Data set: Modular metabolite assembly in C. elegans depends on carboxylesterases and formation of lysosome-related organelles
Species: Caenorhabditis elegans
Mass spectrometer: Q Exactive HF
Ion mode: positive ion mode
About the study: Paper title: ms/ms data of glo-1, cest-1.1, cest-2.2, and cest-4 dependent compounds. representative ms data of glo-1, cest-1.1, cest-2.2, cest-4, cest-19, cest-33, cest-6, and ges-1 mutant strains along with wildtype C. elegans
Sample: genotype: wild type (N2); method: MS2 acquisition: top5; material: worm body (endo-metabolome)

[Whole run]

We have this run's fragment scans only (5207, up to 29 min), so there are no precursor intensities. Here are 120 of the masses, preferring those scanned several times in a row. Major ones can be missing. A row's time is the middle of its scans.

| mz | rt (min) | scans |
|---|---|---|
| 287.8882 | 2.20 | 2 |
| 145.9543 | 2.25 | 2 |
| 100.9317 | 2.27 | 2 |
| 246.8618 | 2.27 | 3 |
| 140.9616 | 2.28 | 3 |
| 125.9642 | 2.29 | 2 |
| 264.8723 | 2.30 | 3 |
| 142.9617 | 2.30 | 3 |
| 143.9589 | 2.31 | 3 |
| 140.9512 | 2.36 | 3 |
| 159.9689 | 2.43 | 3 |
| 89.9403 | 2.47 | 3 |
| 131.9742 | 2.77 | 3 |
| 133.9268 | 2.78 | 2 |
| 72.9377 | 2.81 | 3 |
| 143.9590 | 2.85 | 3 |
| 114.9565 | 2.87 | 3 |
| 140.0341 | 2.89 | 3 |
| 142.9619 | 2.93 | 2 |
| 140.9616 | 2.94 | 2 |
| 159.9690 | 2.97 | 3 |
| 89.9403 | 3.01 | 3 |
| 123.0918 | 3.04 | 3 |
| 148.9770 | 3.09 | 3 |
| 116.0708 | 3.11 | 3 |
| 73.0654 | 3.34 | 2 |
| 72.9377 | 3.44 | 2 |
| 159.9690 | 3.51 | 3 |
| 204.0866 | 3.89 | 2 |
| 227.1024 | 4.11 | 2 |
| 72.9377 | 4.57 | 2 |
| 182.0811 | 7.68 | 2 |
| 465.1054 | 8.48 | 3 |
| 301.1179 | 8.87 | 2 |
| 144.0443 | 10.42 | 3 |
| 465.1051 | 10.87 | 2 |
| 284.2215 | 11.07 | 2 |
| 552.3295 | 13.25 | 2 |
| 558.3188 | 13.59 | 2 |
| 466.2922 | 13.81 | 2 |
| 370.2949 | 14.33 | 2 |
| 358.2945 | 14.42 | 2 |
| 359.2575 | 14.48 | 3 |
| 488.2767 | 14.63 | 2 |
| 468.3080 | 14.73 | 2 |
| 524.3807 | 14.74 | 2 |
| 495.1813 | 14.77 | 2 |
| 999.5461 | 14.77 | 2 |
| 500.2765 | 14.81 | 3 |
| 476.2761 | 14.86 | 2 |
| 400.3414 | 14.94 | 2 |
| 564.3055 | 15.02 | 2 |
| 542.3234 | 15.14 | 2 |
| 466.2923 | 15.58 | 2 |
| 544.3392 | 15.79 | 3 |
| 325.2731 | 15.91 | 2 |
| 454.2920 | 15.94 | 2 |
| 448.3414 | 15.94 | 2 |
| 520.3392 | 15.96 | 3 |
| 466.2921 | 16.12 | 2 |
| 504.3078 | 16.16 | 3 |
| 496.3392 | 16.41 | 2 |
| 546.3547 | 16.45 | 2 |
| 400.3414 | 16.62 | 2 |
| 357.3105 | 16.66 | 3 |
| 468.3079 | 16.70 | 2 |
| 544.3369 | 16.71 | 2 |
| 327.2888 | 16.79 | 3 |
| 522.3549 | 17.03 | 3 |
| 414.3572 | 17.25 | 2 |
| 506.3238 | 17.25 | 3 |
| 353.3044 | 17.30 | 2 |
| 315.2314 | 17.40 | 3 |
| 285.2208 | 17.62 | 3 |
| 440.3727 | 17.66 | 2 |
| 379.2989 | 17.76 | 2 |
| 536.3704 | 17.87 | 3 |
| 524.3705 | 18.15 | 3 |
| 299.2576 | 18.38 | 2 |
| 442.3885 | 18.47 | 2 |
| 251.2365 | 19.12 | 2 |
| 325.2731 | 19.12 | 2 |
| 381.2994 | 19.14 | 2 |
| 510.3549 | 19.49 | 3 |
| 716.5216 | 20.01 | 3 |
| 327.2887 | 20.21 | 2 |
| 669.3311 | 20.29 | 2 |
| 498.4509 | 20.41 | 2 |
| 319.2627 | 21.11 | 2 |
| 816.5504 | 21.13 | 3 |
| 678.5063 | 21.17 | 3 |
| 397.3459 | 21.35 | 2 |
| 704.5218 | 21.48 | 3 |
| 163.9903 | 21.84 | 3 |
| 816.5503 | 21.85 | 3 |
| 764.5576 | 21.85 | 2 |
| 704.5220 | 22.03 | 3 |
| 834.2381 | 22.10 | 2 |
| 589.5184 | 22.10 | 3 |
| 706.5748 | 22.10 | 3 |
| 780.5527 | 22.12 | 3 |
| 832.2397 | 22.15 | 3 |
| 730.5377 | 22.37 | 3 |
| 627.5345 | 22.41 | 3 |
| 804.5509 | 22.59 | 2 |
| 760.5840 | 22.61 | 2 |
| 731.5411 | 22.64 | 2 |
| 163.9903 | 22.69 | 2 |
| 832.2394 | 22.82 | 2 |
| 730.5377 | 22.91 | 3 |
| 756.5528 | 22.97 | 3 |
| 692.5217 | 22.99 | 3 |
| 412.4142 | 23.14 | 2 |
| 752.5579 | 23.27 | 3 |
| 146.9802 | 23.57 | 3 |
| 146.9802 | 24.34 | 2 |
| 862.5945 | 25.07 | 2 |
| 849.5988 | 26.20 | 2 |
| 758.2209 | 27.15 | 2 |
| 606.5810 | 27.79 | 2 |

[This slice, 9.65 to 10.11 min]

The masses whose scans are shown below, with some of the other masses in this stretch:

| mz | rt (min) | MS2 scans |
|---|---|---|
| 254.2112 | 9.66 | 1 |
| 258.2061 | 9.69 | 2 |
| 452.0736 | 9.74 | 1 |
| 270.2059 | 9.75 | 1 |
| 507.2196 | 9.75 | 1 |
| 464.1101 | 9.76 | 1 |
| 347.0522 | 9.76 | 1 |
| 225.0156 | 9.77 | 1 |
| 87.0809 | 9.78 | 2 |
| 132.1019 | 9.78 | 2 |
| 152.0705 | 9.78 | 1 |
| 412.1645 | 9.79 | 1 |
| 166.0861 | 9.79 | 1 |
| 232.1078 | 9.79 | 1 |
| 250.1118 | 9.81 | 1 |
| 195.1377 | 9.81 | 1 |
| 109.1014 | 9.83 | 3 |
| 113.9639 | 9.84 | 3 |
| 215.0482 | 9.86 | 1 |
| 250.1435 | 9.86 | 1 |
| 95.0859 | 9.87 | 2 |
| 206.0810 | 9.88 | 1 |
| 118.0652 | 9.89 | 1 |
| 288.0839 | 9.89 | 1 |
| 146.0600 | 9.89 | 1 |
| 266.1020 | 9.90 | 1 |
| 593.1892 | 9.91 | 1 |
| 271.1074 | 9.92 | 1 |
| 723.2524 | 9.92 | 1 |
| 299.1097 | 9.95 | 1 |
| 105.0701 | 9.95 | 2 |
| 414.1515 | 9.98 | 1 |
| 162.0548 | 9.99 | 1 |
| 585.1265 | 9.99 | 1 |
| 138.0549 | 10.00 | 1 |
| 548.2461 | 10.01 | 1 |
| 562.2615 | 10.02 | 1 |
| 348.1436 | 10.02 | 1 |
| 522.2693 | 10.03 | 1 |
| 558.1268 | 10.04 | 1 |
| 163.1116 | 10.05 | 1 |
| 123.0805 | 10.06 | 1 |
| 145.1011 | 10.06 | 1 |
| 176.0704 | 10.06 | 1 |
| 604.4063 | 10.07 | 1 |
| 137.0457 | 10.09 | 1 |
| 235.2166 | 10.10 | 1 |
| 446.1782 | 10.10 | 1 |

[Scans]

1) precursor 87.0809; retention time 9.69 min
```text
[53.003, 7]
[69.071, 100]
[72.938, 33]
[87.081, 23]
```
Ion formula C5H11O+; adduct and structure open.
Peak formulas, by exact mass:
69.071 = C5H9+ (H2O lost)
87.081 = C5H11O+ (precursor)
Candidates for C5H10O [M+H]+, with the chance of each:
Cyclopentanol, OC1CCCC1 (18%)
2-methyl-3-buten-2-ol, C=CC(C)(C)O (5%)
2-Methyltetrahydrofuran, CC1CCCO1 (5%)
3-Methyl-3-buten-2-ol, (R)-, C=C(C)C(C)O (3%)
something else (69%)

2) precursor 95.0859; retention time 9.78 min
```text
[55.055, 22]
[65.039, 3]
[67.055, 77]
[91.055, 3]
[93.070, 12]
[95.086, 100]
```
Ion formula C7H11+; adduct and structure open.
Peak formulas, by exact mass:
55.055 = C4H7+ (C3H4 lost)
65.039 = C5H5+ (C2H6 lost)
67.055 = C5H7+ (C2H4 lost)
95.086 = C7H11+ (precursor)

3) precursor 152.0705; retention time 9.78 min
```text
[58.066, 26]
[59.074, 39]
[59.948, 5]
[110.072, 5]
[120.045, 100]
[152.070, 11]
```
Ion C8H10NO2+, likely [M+H]+ of C8H9NO2; structure open.
Peak formulas, by exact mass:
120.045 = C7H6NO+ (CH4O lost)
152.070 = C8H10NO2+ (precursor)
Candidates for C8H9NO2 [M+H]+, with the chance of each:
Methyl anthranilate, COC(=O)c1ccccc1N (16%)
Methyl 4-aminobenzoate, COC(=O)c1ccc(N)cc1 (5%)
something else (79%)

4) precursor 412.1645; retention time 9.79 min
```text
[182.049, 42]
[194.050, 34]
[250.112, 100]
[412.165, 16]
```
Ion C17H26N5O5S+, likely [M+H]+ of C17H25N5O5S; structure open. Likely class: Purine nucleosides.
Peak formulas, by exact mass:
250.112 = C10H20NO4S+
412.165 = C17H26N5O5S+ (precursor)
Candidates for C17H25N5O5S [M+H]+, with the chance of each:
CSc1nc(NCC=C(C)C)c2ncn(C3OC(CO)C(O)C(O)C3O)c2n1 (in silico) (21%)
something else (79%)

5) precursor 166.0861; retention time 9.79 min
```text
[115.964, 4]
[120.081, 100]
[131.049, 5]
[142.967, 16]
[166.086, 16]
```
[M+H]+ of C9H11NO2; a weak lead is Phenylalanine, NC(Cc1ccccc1)C(=O)O or something close to it. Likely class: Carboxylic acids and derivatives.
Peak formulas, by exact mass:
120.081 = C8H10N+ (CH2O2 lost)
131.049 = C9H7O+ (H2O + NH3 lost)
166.086 = C9H12NO2+ (precursor)
Candidates for C9H11NO2 [M+H]+, with the chance of each:
Phenylalanine, NC(Cc1ccccc1)C(=O)O (45%)
something else (55%)

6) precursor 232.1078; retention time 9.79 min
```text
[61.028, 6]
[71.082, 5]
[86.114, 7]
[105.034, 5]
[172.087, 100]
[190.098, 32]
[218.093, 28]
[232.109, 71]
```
Ion C12H14N3O2+, likely [M+H]+ of C12H13N3O2; structure open.
Peak formulas, by exact mass:
105.034 = C7H5O+
172.087 = C10H10N3+ (C2H4O2 lost)
190.098 = C10H12N3O+ (C2H2O lost)
218.093 = C11H12N3O2+ (CH2 lost)
232.109 = C12H14N3O2+ (precursor)

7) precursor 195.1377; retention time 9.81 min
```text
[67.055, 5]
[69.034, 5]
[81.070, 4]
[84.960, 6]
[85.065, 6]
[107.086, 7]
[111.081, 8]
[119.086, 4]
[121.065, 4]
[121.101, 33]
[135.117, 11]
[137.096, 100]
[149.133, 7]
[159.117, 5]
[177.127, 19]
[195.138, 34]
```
Ion formula C12H19O2+; adduct and structure open.
Peak formulas, by exact mass:
67.055 = C5H7+
69.034 = C4H5O+
85.065 = C5H9O+
107.086 = C8H11+ (C4H8O2 lost)
111.081 = C7H11O+ (C5H8O lost)
121.101 = C9H13+ (C3H6O2 lost)
135.117 = C10H15+ (C2H4O2 lost)
137.096 = C9H13O+ (C3H6O lost)
149.133 = C11H17+ (CH2O2 lost)
159.117 = C12H15+ (2 H2O lost)
177.127 = C12H17O+ (H2O lost)
195.138 = C12H19O2+ (precursor)

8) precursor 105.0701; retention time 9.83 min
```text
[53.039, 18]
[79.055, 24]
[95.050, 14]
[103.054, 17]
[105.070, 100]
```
Ion formula C8H9+; adduct and structure open.
Peak formulas, by exact mass:
53.039 = C4H5+ (C4H4 lost)
79.055 = C6H7+ (C2H2 lost)
105.070 = C8H9+ (precursor)

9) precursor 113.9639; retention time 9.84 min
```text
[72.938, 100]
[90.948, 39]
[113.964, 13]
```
Likely iron adduct ion: FeC2H4NO+.

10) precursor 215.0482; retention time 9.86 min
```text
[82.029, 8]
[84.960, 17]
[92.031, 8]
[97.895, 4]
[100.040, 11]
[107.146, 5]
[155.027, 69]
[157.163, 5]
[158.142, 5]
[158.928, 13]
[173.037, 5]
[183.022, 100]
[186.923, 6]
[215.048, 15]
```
Ion C8H11N2O3S+, likely [M+H]+ of C8H10N2O3S; structure open.
Peak formulas, by exact mass:
82.029 = C4H4NO+
100.040 = C4H6NO2+
155.027 = C6H7N2OS+ (C2H4O2 lost)
183.022 = C7H7N2O2S+ (CH4O lost)
215.048 = C8H11N2O3S+ (precursor)
Candidates for C8H10N2O3S [M+H]+, with the chance of each:
methyl 2-(2-methylsulfanyl-6-oxo-1H-pyrimidin-5-yl)acetate, COC(=O)Cc1cnc(SC)[nH]c1=O (10%)
methyl 2-(4-methoxypyrimidin-2-yl)sulfanylacetate, COC(=O)CSc1nccc(OC)n1 (3%)
something else (87%)

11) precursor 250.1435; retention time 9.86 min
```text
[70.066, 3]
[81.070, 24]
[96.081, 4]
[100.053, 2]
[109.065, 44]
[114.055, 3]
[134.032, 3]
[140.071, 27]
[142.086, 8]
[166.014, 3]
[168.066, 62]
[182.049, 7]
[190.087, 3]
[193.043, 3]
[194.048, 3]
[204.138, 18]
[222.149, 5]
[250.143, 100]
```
Ion formula C14H20NO3+; adduct and structure open.
Peak formulas, by exact mass:
70.066 = C4H8N+
81.070 = C6H9+
96.081 = C6H10N+
109.065 = C7H9O+
114.055 = C5H8NO2+
140.071 = C7H10NO2+
142.086 = C7H12NO2+
168.066 = C8H10NO3+ (C6H10 lost)
190.087 = C11H12NO2+ (C3H8O lost)
204.138 = C13H18NO+ (CH2O2 lost)
222.149 = C13H20NO2+ (CO lost)
250.143 = C14H20NO3+ (precursor)

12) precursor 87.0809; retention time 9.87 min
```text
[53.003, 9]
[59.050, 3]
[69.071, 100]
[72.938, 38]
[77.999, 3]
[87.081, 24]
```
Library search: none. Formula: undetermined. Precursor loses H2O to 69.071. Fragments with one fitting formula: 69.071 C5H9+.

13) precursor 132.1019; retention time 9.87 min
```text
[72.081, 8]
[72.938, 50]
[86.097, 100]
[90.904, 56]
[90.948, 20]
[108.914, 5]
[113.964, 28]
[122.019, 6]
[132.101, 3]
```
[M+H]+ of C6H13NO2; a weak lead is Leucine, CC(C)CC(N)C(=O)O or something close to it. Much of the strong signal is not assigned to this ion.

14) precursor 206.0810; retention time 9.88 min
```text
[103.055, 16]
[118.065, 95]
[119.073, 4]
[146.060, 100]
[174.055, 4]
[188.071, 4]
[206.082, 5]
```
Ion formula C11H12NO3+; adduct and structure open.
Peak formulas, by exact mass:
103.055 = C8H7+
118.065 = C8H8N+ (C3H4O3 lost)
146.060 = C9H8NO+ (C2H4O2 lost)
174.055 = C10H8NO2+ (CH4O lost)
206.082 = C11H12NO3+ (precursor)

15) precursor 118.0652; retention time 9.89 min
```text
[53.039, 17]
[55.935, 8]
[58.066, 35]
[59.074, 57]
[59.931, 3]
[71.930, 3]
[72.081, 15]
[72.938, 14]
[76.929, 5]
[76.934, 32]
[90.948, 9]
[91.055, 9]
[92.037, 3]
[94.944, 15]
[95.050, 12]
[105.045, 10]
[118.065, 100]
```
Ion formula C8H8N+; adduct and structure open.

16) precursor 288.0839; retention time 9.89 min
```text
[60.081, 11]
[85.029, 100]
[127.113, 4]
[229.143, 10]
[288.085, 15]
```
Ion C13H15NNaO5+, likely [M+Na]+ of C13H15NO5; structure open. Likely class: Carboxylic acids and derivatives. Another ion of the same compound would help confirm this.
Peak formulas, by exact mass:
60.081 = C3H10N+
85.029 = C4H5O2+
288.085 = C13H15NNaO5+ (precursor)

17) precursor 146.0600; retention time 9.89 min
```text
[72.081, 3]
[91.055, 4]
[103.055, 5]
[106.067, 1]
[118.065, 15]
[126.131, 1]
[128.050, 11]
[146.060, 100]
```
Ion formula C9H8NO+; adduct and structure open.
Peak formulas, by exact mass:
91.055 = C7H7+ (C2HNO lost)
103.055 = C8H7+ (HNCO lost)
118.065 = C8H8N+ (CO lost)
128.050 = C9H6N+ (H2O lost)
146.060 = C9H8NO+ (precursor)

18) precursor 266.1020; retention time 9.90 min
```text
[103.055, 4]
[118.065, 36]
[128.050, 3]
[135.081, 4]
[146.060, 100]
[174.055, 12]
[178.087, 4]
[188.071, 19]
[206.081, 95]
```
Appears at about the same time as scan 16, and together they fit one molecule, C13H15NO5, as [M+Na]+ there and [M+H]+ here. The ion is then C13H16NO5+.
Peak formulas, by exact mass:
103.055 = C8H7+
118.065 = C8H8N+
135.081 = C9H11O+
146.060 = C9H8NO+
174.055 = C10H8NO2+ (C3H8O3 lost)
178.087 = C10H12NO2+ (C3H4O3 lost)
188.071 = C11H10NO2+ (C2H6O3 lost)
206.081 = C11H12NO3+ (C2H4O2 lost)
Candidates for C13H15NO5 [M+H]+, with the chance of each:
COC(=O)C(=O)NC(Cc1ccccc1)C(=O)OC (33%)
something else (67%)

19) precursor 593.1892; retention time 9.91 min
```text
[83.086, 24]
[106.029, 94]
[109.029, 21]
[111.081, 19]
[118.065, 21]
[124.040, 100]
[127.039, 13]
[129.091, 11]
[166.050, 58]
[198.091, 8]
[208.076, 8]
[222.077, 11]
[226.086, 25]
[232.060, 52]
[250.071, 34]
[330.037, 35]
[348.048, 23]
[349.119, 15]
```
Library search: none. Formula: undetermined. Fragments with one fitting formula: 129.091 C7H13O2+, 124.040 C6H6NO2+, 118.065 C8H8N+, 111.081 C7H11O+, 109.029 C6H5O2+, 83.086 C6H11+.

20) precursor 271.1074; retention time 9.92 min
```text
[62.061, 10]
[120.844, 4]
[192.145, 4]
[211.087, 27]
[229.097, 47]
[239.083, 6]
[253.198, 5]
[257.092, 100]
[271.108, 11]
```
Ion C15H15N2O3+, likely [M+H]+ of C15H14N2O3; structure open.
Peak formulas, by exact mass:
62.061 = C2H8NO+
211.087 = C13H11N2O+ (C2H4O2 lost)
229.097 = C13H13N2O2+ (C2H2O lost)
239.083 = C14H11N2O2+ (CH4O lost)
257.092 = C14H13N2O3+ (CH2 lost)
271.108 = C15H15N2O3+ (precursor)
Candidates for C15H14N2O3 [M+H]+, with the chance of each:
Sphecoline C, COC(=O)c1cc2c([nH]c3ccccc32)c(C(C)O)n1 (14%)
COC(=O)c1cc2c([nH]c3ccccc32)c(CCO)n1 (in silico) (4%)
something else (82%)

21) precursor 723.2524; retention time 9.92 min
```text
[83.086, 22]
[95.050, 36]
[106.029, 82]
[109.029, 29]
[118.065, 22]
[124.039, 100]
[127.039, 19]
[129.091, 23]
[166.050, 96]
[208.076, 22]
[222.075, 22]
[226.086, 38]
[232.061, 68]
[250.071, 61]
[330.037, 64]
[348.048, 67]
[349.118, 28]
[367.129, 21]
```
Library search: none. Formula: undetermined. Fragments with one fitting formula: 129.091 C7H13O2+, 127.039 C6H7O3+, 124.039 C6H6NO2+, 118.065 C8H8N+, 109.029 C6H5O2+, 95.050 C6H7O+, 83.086 C6H11+.

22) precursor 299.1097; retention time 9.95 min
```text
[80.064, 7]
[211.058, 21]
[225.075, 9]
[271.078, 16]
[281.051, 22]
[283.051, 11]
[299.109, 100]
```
Ion formula C12H20NaO7+; adduct and structure open. This scan alone may not settle the call.

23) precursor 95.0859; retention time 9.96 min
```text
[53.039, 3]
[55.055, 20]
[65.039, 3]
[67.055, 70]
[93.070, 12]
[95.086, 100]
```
Ion formula C7H11+; adduct and structure open.
Peak formulas, by exact mass:
55.055 = C4H7+ (C3H4 lost)
65.039 = C5H5+ (C2H6 lost)
67.055 = C5H7+ (C2H4 lost)
95.086 = C7H11+ (precursor)
Candidates for C7H12O [M+H-H2O]+, with the chance of each:
2E,4Z-Heptadien-1-ol, CCC=CC=CCO (13%)
something else (87%)

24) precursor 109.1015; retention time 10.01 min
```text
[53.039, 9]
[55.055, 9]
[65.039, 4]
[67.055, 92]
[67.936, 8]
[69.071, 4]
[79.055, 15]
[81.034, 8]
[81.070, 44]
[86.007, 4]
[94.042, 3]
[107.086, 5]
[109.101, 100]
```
Ion formula C8H13+; adduct and structure open. May be an in-source fragment.
Peak formulas, by exact mass:
53.039 = C4H5+ (C4H8 lost)
55.055 = C4H7+ (C4H6 lost)
67.055 = C5H7+ (C3H6 lost)
69.071 = C5H9+ (C3H4 lost)
79.055 = C6H7+ (C2H6 lost)
81.070 = C6H9+ (C2H4 lost)
109.101 = C8H13+ (precursor)

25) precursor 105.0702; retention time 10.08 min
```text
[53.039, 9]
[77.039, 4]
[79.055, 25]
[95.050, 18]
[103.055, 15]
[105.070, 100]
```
Ion formula C8H9+; adduct and structure open.
Peak formulas, by exact mass:
53.039 = C4H5+ (C4H4 lost)
77.039 = C6H5+ (C2H4 lost)
79.055 = C6H7+ (C2H2 lost)
105.070 = C8H9+ (precursor)

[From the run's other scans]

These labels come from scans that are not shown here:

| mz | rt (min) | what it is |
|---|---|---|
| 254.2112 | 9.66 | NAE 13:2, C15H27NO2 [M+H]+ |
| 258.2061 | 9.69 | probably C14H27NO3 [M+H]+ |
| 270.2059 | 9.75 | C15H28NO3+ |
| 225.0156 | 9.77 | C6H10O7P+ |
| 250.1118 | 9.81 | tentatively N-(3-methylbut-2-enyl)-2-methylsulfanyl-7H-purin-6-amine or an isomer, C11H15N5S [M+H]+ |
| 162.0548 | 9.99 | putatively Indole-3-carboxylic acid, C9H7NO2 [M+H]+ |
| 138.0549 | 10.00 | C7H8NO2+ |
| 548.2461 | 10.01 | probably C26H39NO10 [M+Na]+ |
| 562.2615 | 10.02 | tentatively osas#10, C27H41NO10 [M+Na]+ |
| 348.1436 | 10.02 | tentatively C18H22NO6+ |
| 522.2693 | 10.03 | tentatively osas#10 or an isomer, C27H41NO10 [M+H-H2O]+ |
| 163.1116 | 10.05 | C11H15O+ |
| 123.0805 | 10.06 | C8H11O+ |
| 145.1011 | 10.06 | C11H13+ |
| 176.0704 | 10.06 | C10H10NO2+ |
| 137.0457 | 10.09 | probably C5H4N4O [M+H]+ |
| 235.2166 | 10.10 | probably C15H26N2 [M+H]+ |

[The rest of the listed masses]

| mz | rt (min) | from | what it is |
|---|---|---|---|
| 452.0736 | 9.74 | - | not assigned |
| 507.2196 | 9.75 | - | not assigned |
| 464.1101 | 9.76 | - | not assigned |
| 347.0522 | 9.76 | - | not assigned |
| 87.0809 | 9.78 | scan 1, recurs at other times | C5H11O+ (perhaps background, or a peak's tail) |
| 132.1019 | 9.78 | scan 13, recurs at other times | tentatively Leucine or an isomer, C6H13NO2 [M+H]+ (the spectrum may be mixed) (perhaps background, or a peak's tail) |
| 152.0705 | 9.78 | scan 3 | probably C8H9NO2 [M+H]+ |
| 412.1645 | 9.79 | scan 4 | probably C17H25N5O5S [M+H]+ |
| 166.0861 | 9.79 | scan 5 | tentatively Phenylalanine or an isomer, C9H11NO2 [M+H]+ |
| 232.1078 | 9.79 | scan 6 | probably C12H13N3O2 [M+H]+ |
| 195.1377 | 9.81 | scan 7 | C12H19O2+ |
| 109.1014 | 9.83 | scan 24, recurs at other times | C8H13+ (perhaps background, or a peak's tail) |
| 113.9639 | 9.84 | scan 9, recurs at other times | probably an iron adduct ion (perhaps background, or a peak's tail) |
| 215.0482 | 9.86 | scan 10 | probably C8H10N2O3S [M+H]+ |
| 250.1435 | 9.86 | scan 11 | C14H20NO3+ |
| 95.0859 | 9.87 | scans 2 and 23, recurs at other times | C7H11+ (perhaps background, or a peak's tail) |
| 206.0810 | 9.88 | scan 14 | C11H12NO3+ |
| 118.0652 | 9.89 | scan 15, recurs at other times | probably C8H8N+ (perhaps background, or a peak's tail) |
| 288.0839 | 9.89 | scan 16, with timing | probably [M+Na]+ of the molecule that gives 266.1020 (C13H15NO5) |
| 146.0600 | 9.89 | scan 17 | C9H8NO+ |
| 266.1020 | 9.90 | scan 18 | probably C13H15NO5 [M+H]+ |
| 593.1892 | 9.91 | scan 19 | not assigned |
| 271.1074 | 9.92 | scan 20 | probably C15H14N2O3 [M+H]+ |
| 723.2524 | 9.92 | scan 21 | not assigned |
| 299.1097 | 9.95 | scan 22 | probably C12H20NaO7+ |
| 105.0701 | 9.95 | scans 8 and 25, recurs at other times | C8H9+ (perhaps background, or a peak's tail) |
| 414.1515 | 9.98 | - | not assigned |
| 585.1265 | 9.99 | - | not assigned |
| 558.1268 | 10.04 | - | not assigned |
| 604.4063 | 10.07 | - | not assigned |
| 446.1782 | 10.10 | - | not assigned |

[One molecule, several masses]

- At 9.90 min, 2 masses probably come from one molecule, C13H15NO5: 266.1020 [M+H]+ and 288.0839 [M+Na]+.